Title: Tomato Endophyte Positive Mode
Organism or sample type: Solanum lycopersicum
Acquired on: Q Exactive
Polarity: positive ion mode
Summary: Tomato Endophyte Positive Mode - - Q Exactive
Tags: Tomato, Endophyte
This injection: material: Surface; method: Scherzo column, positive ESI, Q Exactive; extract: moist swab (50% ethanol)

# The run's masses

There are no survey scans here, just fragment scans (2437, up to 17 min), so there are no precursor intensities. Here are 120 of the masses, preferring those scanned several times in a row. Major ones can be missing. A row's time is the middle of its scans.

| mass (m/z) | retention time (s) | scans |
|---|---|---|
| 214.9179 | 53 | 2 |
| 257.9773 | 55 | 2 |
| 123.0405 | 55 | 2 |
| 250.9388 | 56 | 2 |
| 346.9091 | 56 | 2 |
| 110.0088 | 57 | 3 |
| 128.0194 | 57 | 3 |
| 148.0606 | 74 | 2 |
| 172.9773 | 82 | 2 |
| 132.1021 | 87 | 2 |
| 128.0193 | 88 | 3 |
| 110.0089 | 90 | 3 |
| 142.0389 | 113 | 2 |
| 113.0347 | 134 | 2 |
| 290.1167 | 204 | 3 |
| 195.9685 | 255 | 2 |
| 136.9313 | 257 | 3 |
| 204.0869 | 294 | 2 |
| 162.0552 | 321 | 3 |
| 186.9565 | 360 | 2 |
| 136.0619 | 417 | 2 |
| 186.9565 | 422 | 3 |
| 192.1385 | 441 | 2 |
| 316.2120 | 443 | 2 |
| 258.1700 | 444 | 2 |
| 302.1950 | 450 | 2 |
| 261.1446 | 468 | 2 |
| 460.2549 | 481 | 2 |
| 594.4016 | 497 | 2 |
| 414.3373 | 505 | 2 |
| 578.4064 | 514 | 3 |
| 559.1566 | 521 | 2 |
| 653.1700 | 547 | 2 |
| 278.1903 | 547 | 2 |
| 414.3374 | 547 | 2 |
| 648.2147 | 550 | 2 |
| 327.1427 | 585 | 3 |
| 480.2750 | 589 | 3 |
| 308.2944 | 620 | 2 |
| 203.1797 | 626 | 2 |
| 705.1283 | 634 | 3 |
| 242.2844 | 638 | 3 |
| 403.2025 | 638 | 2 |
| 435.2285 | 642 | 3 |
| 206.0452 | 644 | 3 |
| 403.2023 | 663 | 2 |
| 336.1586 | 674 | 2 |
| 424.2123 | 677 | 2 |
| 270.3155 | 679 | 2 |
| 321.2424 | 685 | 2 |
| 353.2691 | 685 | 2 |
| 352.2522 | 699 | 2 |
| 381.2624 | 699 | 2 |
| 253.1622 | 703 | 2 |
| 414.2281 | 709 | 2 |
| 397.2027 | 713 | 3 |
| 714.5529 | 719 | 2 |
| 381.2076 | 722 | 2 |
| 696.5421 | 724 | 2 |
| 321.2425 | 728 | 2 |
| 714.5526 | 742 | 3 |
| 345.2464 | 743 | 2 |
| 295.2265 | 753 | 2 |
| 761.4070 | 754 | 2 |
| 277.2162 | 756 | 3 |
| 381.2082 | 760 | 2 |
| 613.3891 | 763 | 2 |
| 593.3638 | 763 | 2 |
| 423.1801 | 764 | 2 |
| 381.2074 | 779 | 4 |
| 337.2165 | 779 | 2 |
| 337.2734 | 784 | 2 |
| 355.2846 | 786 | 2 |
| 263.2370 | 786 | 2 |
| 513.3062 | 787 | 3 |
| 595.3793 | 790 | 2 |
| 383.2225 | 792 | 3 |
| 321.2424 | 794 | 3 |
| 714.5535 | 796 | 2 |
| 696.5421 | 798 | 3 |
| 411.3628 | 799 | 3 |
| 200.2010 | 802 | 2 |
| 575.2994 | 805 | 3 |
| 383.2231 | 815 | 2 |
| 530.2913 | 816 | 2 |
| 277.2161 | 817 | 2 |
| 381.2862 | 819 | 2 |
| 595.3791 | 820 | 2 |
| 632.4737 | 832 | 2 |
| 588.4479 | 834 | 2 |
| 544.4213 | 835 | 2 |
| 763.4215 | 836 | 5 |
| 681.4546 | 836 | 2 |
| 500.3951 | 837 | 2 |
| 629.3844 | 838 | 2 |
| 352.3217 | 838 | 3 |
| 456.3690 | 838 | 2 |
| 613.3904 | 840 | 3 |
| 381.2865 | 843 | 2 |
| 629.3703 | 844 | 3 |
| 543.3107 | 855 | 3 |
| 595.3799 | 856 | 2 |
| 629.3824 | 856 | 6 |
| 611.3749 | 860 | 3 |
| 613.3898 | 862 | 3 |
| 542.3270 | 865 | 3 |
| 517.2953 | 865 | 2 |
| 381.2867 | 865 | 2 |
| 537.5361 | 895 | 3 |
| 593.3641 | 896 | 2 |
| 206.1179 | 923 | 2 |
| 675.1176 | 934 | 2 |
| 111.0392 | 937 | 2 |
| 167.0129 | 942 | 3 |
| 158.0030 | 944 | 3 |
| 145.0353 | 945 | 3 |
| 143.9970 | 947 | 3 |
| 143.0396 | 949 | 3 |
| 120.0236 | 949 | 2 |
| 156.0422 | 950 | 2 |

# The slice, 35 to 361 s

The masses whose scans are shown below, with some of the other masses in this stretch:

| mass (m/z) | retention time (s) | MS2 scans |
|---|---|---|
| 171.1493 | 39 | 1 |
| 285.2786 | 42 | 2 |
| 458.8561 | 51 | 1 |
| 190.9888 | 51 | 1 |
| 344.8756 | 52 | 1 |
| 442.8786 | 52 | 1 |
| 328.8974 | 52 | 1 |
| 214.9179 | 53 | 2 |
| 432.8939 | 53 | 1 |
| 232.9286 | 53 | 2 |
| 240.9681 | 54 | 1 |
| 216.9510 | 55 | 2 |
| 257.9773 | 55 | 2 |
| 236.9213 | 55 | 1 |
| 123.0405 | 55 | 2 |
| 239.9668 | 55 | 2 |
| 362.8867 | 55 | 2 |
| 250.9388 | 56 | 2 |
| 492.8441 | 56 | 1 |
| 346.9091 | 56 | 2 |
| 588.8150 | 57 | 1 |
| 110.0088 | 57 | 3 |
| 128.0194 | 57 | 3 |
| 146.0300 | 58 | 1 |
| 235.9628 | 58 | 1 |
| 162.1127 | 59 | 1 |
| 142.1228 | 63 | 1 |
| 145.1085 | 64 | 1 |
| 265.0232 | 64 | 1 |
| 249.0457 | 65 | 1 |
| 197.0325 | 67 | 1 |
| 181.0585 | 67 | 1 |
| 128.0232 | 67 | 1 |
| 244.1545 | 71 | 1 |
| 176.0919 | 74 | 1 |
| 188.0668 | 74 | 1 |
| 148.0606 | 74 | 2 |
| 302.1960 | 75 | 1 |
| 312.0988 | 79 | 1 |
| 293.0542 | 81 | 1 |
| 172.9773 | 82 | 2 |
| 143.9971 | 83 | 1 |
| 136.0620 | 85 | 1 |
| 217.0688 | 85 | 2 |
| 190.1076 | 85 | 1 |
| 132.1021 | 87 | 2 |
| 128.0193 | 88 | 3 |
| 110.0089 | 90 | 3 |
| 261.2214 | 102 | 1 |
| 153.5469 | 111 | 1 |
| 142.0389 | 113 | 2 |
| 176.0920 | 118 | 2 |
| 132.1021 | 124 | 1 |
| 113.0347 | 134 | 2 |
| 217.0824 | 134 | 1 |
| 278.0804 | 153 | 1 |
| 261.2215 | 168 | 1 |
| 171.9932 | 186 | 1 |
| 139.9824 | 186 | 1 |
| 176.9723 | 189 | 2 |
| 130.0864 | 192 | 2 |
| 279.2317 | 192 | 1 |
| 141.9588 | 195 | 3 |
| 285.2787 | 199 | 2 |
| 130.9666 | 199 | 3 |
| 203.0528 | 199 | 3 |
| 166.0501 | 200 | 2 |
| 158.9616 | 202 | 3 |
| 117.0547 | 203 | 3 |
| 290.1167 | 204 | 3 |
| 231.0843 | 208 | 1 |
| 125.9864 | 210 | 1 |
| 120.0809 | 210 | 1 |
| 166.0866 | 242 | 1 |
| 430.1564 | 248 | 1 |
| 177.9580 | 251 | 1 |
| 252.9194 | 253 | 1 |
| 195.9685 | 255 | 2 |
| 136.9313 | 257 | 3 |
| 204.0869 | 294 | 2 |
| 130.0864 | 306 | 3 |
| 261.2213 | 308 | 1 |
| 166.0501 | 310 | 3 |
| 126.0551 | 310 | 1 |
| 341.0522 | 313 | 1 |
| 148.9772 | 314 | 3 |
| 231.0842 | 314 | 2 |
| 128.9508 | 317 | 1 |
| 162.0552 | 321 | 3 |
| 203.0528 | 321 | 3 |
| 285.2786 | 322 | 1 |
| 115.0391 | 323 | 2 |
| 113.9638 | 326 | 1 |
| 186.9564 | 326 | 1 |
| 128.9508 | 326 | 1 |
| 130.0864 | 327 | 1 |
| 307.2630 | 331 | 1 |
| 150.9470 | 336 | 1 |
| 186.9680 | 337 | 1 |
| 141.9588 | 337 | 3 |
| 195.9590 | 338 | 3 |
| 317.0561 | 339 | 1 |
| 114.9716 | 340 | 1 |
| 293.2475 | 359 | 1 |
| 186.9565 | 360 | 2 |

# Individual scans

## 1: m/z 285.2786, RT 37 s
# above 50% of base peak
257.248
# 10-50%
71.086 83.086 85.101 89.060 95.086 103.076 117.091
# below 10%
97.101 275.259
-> [M+H]+ of C18H36O2; probably ethyl hexadecanoate, CCCCCCCCCCCCCCCC(=O)OCC or a near isomer. Class: Fatty Acyls.
Peak formulas, by exact mass: m/z 71.086 C5H11+ | m/z 83.086 C6H11+ | m/z 85.101 C6H13+ | m/z 95.086 C7H11+ | m/z 97.101 C7H13+ | m/z 103.076 C5H11O2+ | m/z 117.091 C6H13O2+ | m/z 257.248 C16H33O2+ (loss of C2H4)

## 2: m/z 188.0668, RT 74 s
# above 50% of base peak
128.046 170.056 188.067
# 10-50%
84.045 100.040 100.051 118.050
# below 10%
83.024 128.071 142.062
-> Ion formula C6H10N3O4+; adduct and structure open.
Peak formulas, by exact mass: m/z 83.024 C3H3N2O+ | m/z 84.045 C4H6NO+ | m/z 100.040 C4H6NO2+ (loss of C2H4N2O2) | m/z 100.051 C3H6N3O+ (loss of C3H4O3) | m/z 118.050 C4H8NO3+ (loss of C2H2N2O) | m/z 128.046 C4H6N3O2+ (loss of C2H4O2) | m/z 142.062 C5H8N3O2+ (loss of CH2O2) | m/z 170.056 C6H8N3O3+ (loss of H2O) | m/z 188.067 C6H10N3O4+ precursor

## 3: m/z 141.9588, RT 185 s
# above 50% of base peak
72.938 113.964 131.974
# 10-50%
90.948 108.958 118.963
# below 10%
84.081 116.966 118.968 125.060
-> Reads as inorganic or metal-containing ion.

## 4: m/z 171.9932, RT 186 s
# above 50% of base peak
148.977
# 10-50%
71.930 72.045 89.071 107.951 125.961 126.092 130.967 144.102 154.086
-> Probably not a sample metabolite as such: iron adduct ion, FeC4H8N2O2+.

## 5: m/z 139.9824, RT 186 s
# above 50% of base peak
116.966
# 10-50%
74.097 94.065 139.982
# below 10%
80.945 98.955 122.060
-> Reads as inorganic or metal-containing ion. This scan alone may not settle the call.

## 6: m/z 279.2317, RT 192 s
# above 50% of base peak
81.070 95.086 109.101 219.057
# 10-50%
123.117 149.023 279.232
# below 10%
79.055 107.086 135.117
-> Ion formula C18H31O2+; adduct and structure open.
Peak formulas, by exact mass: m/z 79.055 C6H7+ | m/z 81.070 C6H9+ | m/z 95.086 C7H11+ | m/z 107.086 C8H11+ | m/z 109.101 C8H13+ | m/z 123.117 C9H15+ | m/z 135.117 C10H15+ | m/z 279.232 C18H31O2+ precursor

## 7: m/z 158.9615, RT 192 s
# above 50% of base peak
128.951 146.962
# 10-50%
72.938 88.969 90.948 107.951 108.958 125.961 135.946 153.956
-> Reads as salt cluster ion.

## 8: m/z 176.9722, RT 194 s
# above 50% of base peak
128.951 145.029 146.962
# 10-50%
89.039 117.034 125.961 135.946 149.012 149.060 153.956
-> Probably not a sample metabolite as such: iron adduct ion, FeC4H6N2ONa+.

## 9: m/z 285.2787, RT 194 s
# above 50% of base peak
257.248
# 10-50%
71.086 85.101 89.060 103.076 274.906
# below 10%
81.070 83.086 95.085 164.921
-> [M+H]+ of C18H36O2; probably ethyl hexadecanoate, CCCCCCCCCCCCCCCC(=O)OCC or a near isomer.
Peak formulas, by exact mass: m/z 71.086 C5H11+ | m/z 81.070 C6H9+ | m/z 83.086 C6H11+ | m/z 85.101 C6H13+ | m/z 95.085 C7H11+ | m/z 103.076 C5H11O2+ | m/z 257.248 C16H33O2+ (loss of C2H4)

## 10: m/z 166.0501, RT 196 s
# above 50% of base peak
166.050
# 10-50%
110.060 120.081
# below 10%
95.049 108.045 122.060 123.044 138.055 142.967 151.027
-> Ion C8H8NO3+, likely [M+H]+ of C8H7NO3; structure open.
Ranked candidates for C8H7NO3 [M+H]+: Coixol, COc1ccc2nc(O)oc2c1 (46%) | 5-methoxy-3H-1,3-benzoxazol-2-one, COc1ccc2oc(=O)[nH]c2c1 (11%) | not listed (43%)
Peak formulas, by exact mass: m/z 95.049 C6H7O+ (loss of C2HNO2) | m/z 108.045 C6H6NO+ (loss of C2H2O2) | m/z 110.060 C6H8NO+ (loss of C2O2) | m/z 122.060 C7H8NO+ (loss of CO2) | m/z 123.044 C7H7O2+ (loss of HNCO) | m/z 138.055 C7H8NO2+ (loss of CO) | m/z 151.027 C7H5NO3+• | m/z 166.050 C8H8NO3+ precursor

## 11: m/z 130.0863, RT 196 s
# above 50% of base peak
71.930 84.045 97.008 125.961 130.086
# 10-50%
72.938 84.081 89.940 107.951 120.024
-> Ion C6H12NO2+, likely [M+H]+ of C6H11NO2; structure open. Much of the strong signal is not assigned to this ion.

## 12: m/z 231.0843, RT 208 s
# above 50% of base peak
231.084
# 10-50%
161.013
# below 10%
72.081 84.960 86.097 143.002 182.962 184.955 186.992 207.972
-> By mass alone: 72.081 C4H10N+.

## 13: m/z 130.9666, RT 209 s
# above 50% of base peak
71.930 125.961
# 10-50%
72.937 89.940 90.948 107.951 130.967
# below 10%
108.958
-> Reads as inorganic or metal-containing ion.

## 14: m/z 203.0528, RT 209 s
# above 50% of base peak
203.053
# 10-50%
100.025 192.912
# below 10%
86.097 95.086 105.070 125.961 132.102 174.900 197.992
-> By mass alone: 105.070 C8H9+.

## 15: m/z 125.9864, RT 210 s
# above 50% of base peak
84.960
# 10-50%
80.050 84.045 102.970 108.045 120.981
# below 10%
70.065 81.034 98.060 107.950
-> Probably not a sample metabolite as such: calcium adduct ion, CaC3H4NO2+.

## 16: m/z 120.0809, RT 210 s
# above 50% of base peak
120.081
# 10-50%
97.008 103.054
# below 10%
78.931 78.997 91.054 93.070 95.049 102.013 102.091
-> Ion formula C8H10N+; adduct and structure open.
Peak formulas, by exact mass: m/z 91.054 C7H7+ (loss of CH3N) | m/z 93.070 C7H9+ (loss of HCN) | m/z 103.054 C8H7+ (loss of NH3) | m/z 120.081 C8H10N+ precursor

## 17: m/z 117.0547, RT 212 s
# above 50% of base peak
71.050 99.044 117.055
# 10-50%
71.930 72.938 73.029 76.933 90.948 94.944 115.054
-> Ion C5H9O3+, likely [M+H]+ of C5H8O3; structure open.

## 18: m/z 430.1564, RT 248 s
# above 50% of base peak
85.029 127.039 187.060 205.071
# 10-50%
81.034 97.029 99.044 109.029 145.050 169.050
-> Ion C15H28NO13+, likely [M+NH4]+ of C15H24O13; structure open.
Peak formulas, by exact mass: m/z 81.034 C5H5O+ | m/z 85.029 C4H5O2+ | m/z 97.029 C5H5O2+ | m/z 99.044 C5H7O2+ | m/z 109.029 C6H5O2+ | m/z 127.039 C6H7O3+ | m/z 145.050 C6H9O4+ | m/z 169.050 C8H9O4+ | m/z 187.060 C8H11O5+ | m/z 205.071 C8H13O6+

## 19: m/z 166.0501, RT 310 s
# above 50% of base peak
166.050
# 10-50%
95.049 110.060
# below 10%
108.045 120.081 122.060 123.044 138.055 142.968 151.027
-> Ion C8H8NO3+, likely [M+H]+ of C8H7NO3; structure open.
Ranked candidates for C8H7NO3 [M+H]+: Coixol, COc1ccc2nc(O)oc2c1 (46%) | 5-methoxy-3H-1,3-benzoxazol-2-one, COc1ccc2oc(=O)[nH]c2c1 (11%) | not listed (43%)
Peak formulas, by exact mass: m/z 95.049 C6H7O+ (loss of C2HNO2) | m/z 108.045 C6H6NO+ (loss of C2H2O2) | m/z 110.060 C6H8NO+ (loss of C2O2) | m/z 122.060 C7H8NO+ (loss of CO2) | m/z 123.044 C7H7O2+ (loss of HNCO) | m/z 138.055 C7H8NO2+ (loss of CO) | m/z 151.027 C7H5NO3+• | m/z 166.050 C8H8NO3+ precursor

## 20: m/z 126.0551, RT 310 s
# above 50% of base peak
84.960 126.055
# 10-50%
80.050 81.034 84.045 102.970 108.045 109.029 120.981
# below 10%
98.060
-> Ion C6H8NO2+, likely [M+H]+ of C6H7NO2; structure open. Much of the strong signal is not assigned to this ion.

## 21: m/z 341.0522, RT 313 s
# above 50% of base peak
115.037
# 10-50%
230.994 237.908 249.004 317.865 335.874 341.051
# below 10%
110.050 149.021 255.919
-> Ion C9H18NaO10S+, likely [M+Na]+ of C9H18O10S; structure open. This ion alone may not settle the call.
Peak formulas, by exact mass: m/z 115.037 C3H8NaO3+ | m/z 249.004 C6H10NaO7S+ (loss of C3H8O3) | m/z 341.051 C9H18NaO10S+ precursor

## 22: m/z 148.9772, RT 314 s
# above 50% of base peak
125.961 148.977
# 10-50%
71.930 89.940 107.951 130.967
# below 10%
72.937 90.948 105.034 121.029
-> Probably not a sample metabolite as such: iron adduct ion, FeC2H7NO3+.

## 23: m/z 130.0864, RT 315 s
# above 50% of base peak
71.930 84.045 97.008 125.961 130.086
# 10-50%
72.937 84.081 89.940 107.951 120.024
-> Ion C6H12NO2+, likely [M+H]+ of C6H11NO2; structure open. Much of the strong signal is not assigned to this ion.

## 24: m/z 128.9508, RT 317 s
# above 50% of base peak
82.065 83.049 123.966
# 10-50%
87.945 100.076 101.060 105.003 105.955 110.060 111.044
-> No annotation.

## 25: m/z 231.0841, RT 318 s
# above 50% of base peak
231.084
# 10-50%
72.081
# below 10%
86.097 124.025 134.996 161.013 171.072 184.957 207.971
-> By mass alone: 72.081 C4H10N+.

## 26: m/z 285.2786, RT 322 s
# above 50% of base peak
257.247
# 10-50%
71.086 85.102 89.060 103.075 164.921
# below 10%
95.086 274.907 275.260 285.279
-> [M+H]+ of C18H36O2; probably ethyl hexadecanoate, CCCCCCCCCCCCCCCC(=O)OCC or a near isomer.
Peak formulas, by exact mass: m/z 71.086 C5H11+ | m/z 85.102 C6H13+ | m/z 95.086 C7H11+ | m/z 103.075 C5H11O2+ | m/z 257.247 C16H33O2+ (loss of C2H4) | m/z 285.279 C18H37O2+ precursor

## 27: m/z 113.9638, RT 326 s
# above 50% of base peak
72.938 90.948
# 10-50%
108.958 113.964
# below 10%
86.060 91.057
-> Probably not a sample metabolite as such: iron adduct ion, FeC2H4NO+.

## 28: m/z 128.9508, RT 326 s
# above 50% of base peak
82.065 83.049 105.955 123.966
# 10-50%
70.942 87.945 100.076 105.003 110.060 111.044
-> Not annotated.

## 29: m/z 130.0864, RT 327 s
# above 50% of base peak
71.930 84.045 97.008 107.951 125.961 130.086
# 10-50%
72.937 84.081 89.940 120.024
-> Ion C6H12NO2+, likely [M+H]+ of C6H11NO2; structure open. Much of the strong signal is not assigned to this ion.

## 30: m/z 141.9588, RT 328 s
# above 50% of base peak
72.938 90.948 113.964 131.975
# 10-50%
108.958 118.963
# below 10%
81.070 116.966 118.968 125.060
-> Reads as inorganic or metal-containing ion.

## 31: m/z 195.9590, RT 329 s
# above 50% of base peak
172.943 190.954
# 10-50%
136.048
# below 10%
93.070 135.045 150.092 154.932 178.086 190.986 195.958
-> Unassigned.

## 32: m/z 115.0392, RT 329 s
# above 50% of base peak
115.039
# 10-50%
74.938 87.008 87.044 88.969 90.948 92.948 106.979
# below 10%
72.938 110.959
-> Losses from the precursor: CO to 87.044, C2H4 to 87.008. By mass alone: 87.044 C4H7O2+, 87.008 C3H3O3+.

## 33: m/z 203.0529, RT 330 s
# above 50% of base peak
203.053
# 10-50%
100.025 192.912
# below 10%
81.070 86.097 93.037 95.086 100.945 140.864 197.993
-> Tentative composition C6H12NaO6+. This ion alone may not settle the call.

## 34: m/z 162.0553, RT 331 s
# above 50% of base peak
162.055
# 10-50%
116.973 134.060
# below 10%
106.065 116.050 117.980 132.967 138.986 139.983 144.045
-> Tentative composition C9H8NO2+. The call may need more than this one scan.
Ranked candidates for C9H7NO2 [M+H]+: Quinoline-4,8-diol, Oc1ccnc2c(O)cccc12 (4%) | quinoline-2,6-diol, Oc1ccc2nc(O)ccc2c1 (3%) | 1,5-isoquinolinediol, O=c1[nH]ccc2c(O)cccc12 (3%) | 4,6-Dihydroxyquinoline, O=c1cc[nH]c2ccc(O)cc12 (3%) | not listed (87%)
Peak formulas, by exact mass: m/z 106.065 C7H8N+ (loss of C2O2) | m/z 116.050 C8H6N+ (loss of CH2O2) | m/z 134.060 C8H8NO+ (loss of CO) | m/z 144.045 C9H6NO+ (loss of H2O) | m/z 162.055 C9H8NO2+ precursor

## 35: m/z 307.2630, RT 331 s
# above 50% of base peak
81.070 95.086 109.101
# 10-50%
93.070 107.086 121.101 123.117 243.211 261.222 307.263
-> Ion C20H35O2+, likely [M+H]+ of C20H34O2; structure open. Class: Fatty Acyls.
Peak formulas, by exact mass: m/z 81.070 C6H9+ | m/z 93.070 C7H9+ | m/z 95.086 C7H11+ | m/z 107.086 C8H11+ | m/z 109.101 C8H13+ | m/z 121.101 C9H13+ | m/z 123.117 C9H15+ | m/z 243.211 C18H27+ | m/z 261.222 C18H29O+ (loss of C2H6O) | m/z 307.263 C20H35O2+ precursor

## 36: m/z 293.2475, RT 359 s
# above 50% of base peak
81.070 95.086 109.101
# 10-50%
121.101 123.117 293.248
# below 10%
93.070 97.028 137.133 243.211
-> Probably FA 18:3 methyl ester, C19H32O2, as [M+H]+.
Peak formulas, by exact mass: m/z 81.070 C6H9+ | m/z 93.070 C7H9+ | m/z 95.086 C7H11+ | m/z 97.028 C5H5O2+ | m/z 109.101 C8H13+ | m/z 121.101 C9H13+ | m/z 123.117 C9H15+ | m/z 137.133 C10H17+ | m/z 243.211 C18H27+ | m/z 293.248 C19H33O2+ precursor

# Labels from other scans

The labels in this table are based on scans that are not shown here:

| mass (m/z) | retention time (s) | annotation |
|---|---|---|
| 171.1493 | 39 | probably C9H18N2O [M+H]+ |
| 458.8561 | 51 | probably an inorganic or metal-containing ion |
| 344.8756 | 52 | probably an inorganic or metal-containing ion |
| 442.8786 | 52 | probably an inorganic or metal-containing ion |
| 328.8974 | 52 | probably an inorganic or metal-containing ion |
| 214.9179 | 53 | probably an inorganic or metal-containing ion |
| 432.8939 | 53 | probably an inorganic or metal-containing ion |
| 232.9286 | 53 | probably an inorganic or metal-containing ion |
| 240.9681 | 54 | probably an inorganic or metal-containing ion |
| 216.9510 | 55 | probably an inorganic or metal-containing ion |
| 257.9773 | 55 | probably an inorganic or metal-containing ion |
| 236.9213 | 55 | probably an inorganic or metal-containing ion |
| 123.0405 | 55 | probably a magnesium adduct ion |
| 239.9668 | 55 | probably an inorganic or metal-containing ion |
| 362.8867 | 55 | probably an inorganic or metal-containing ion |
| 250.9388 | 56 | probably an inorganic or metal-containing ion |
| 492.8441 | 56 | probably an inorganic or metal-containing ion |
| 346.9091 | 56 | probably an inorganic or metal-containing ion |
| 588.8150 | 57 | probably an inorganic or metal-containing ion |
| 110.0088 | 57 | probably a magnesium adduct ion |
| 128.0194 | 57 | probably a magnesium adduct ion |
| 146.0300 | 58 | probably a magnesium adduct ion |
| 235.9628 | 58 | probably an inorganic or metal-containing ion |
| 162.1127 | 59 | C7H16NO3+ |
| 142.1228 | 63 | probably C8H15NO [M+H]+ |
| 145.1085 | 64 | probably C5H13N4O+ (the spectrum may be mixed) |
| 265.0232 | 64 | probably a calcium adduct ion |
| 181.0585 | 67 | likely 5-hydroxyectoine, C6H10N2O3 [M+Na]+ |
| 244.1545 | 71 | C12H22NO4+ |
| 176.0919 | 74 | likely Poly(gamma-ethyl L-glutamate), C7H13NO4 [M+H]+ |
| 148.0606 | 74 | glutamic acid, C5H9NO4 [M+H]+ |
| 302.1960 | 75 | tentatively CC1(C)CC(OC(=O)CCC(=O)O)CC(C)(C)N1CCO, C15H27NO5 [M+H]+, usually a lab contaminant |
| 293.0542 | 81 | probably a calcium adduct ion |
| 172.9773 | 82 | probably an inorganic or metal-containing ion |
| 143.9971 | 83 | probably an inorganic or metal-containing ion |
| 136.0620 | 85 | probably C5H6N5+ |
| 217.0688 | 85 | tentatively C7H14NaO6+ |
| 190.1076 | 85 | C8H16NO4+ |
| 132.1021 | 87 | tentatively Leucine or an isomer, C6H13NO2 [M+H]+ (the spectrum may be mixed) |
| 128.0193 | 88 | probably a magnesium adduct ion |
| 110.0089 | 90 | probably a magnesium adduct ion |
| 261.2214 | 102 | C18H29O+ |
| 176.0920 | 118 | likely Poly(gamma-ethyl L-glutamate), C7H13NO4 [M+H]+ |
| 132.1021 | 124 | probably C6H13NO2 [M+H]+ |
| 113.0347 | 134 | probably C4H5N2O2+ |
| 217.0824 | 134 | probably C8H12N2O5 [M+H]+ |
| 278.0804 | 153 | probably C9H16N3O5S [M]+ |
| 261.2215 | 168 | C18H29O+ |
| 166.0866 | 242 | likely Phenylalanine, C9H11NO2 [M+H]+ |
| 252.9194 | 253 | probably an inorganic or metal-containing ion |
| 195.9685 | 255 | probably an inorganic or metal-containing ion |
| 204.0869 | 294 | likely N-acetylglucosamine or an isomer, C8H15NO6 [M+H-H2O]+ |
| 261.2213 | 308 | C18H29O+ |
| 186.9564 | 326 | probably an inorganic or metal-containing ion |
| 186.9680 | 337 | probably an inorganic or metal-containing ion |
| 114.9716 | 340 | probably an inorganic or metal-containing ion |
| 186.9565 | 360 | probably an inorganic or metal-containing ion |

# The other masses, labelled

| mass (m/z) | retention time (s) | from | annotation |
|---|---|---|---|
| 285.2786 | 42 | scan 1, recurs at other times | likely ethyl hexadecanoate or an isomer, C18H36O2 [M+H]+ (perhaps background, or a peak's tail) |
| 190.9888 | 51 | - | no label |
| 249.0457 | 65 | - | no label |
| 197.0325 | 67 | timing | probably [M+K]+ of the molecule that gives 181.0585 (likely 5-hydroxyectoine) |
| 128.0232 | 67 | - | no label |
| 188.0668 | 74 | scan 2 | C6H10N3O4+ |
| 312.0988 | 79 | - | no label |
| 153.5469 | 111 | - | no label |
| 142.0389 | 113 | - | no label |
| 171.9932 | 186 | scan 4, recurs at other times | probably an iron adduct ion (perhaps background, or a peak's tail) |
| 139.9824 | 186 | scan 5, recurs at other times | probably an inorganic or metal-containing ion (perhaps background, or a peak's tail) |
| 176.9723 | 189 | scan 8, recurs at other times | probably an iron adduct ion (perhaps background, or a peak's tail) |
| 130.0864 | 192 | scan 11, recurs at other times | probably C6H11NO2 [M+H]+ (the spectrum may be mixed) (perhaps background, or a peak's tail) |
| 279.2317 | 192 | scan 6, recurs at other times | C18H31O2+ (perhaps background, or a peak's tail) |
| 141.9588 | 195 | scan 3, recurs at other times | probably an inorganic or metal-containing ion (perhaps background, or a peak's tail) |
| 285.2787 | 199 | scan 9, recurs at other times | likely ethyl hexadecanoate or an isomer, C18H36O2 [M+H]+ (perhaps background, or a peak's tail) |
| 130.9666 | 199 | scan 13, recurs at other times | probably an inorganic or metal-containing ion (perhaps background, or a peak's tail) |
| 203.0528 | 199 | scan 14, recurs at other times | no label (perhaps background, or a peak's tail) |
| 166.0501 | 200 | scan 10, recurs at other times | probably C8H7NO3 [M+H]+ (perhaps background, or a peak's tail) |
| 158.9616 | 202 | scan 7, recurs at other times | probably a salt cluster ion (perhaps background, or a peak's tail) |
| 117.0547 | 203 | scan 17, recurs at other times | probably C5H8O3 [M+H]+ (perhaps background, or a peak's tail) |
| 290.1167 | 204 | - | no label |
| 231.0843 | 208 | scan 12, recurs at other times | no label (perhaps background, or a peak's tail) |
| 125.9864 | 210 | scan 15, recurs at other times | probably a calcium adduct ion (perhaps background, or a peak's tail) |
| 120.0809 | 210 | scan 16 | C8H10N+ |
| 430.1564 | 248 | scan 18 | probably C15H24O13 [M+NH4]+ |
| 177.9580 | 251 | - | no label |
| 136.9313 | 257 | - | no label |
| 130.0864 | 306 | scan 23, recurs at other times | probably C6H11NO2 [M+H]+ (the spectrum may be mixed) (perhaps background, or a peak's tail) |
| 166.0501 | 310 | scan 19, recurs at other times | probably C8H7NO3 [M+H]+ (perhaps background, or a peak's tail) |
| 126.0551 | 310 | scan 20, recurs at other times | probably C6H7NO2 [M+H]+ (the spectrum may be mixed) (perhaps background, or a peak's tail) |
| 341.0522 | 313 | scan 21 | probably C9H18O10S [M+Na]+ |
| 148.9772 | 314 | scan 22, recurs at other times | probably an iron adduct ion (perhaps background, or a peak's tail) |
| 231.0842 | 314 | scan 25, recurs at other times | no label (perhaps background, or a peak's tail) |
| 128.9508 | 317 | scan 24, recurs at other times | no label (perhaps background, or a peak's tail) |
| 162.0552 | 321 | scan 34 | tentatively C9H8NO2+ |
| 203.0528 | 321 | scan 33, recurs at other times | tentatively C6H12NaO6+ (perhaps background, or a peak's tail) |
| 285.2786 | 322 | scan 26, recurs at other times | likely ethyl hexadecanoate or an isomer, C18H36O2 [M+H]+ (perhaps background, or a peak's tail) |
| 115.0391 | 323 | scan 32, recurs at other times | no label (perhaps background, or a peak's tail) |
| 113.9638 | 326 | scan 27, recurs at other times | probably an iron adduct ion (perhaps background, or a peak's tail) |
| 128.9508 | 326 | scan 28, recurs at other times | no label (perhaps background, or a peak's tail) |
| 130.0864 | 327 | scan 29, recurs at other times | probably C6H11NO2 [M+H]+ (the spectrum may be mixed) (perhaps background, or a peak's tail) |
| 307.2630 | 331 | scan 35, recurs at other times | probably C20H34O2 [M+H]+ (perhaps background, or a peak's tail) |
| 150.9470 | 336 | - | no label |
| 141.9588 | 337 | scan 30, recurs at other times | probably an inorganic or metal-containing ion (perhaps background, or a peak's tail) |
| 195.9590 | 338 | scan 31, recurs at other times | no label (perhaps background, or a peak's tail) |
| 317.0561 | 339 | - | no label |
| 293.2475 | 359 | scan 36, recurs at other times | likely FA 18:3 methyl ester, C19H32O2 [M+H]+ (perhaps background, or a peak's tail) |

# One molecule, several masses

- At 67 s, 2 masses probably come from one molecule, likely 5-hydroxyectoine (C6H10N2O3): 181.0585 [M+Na]+ and 197.0325 [M+K]+.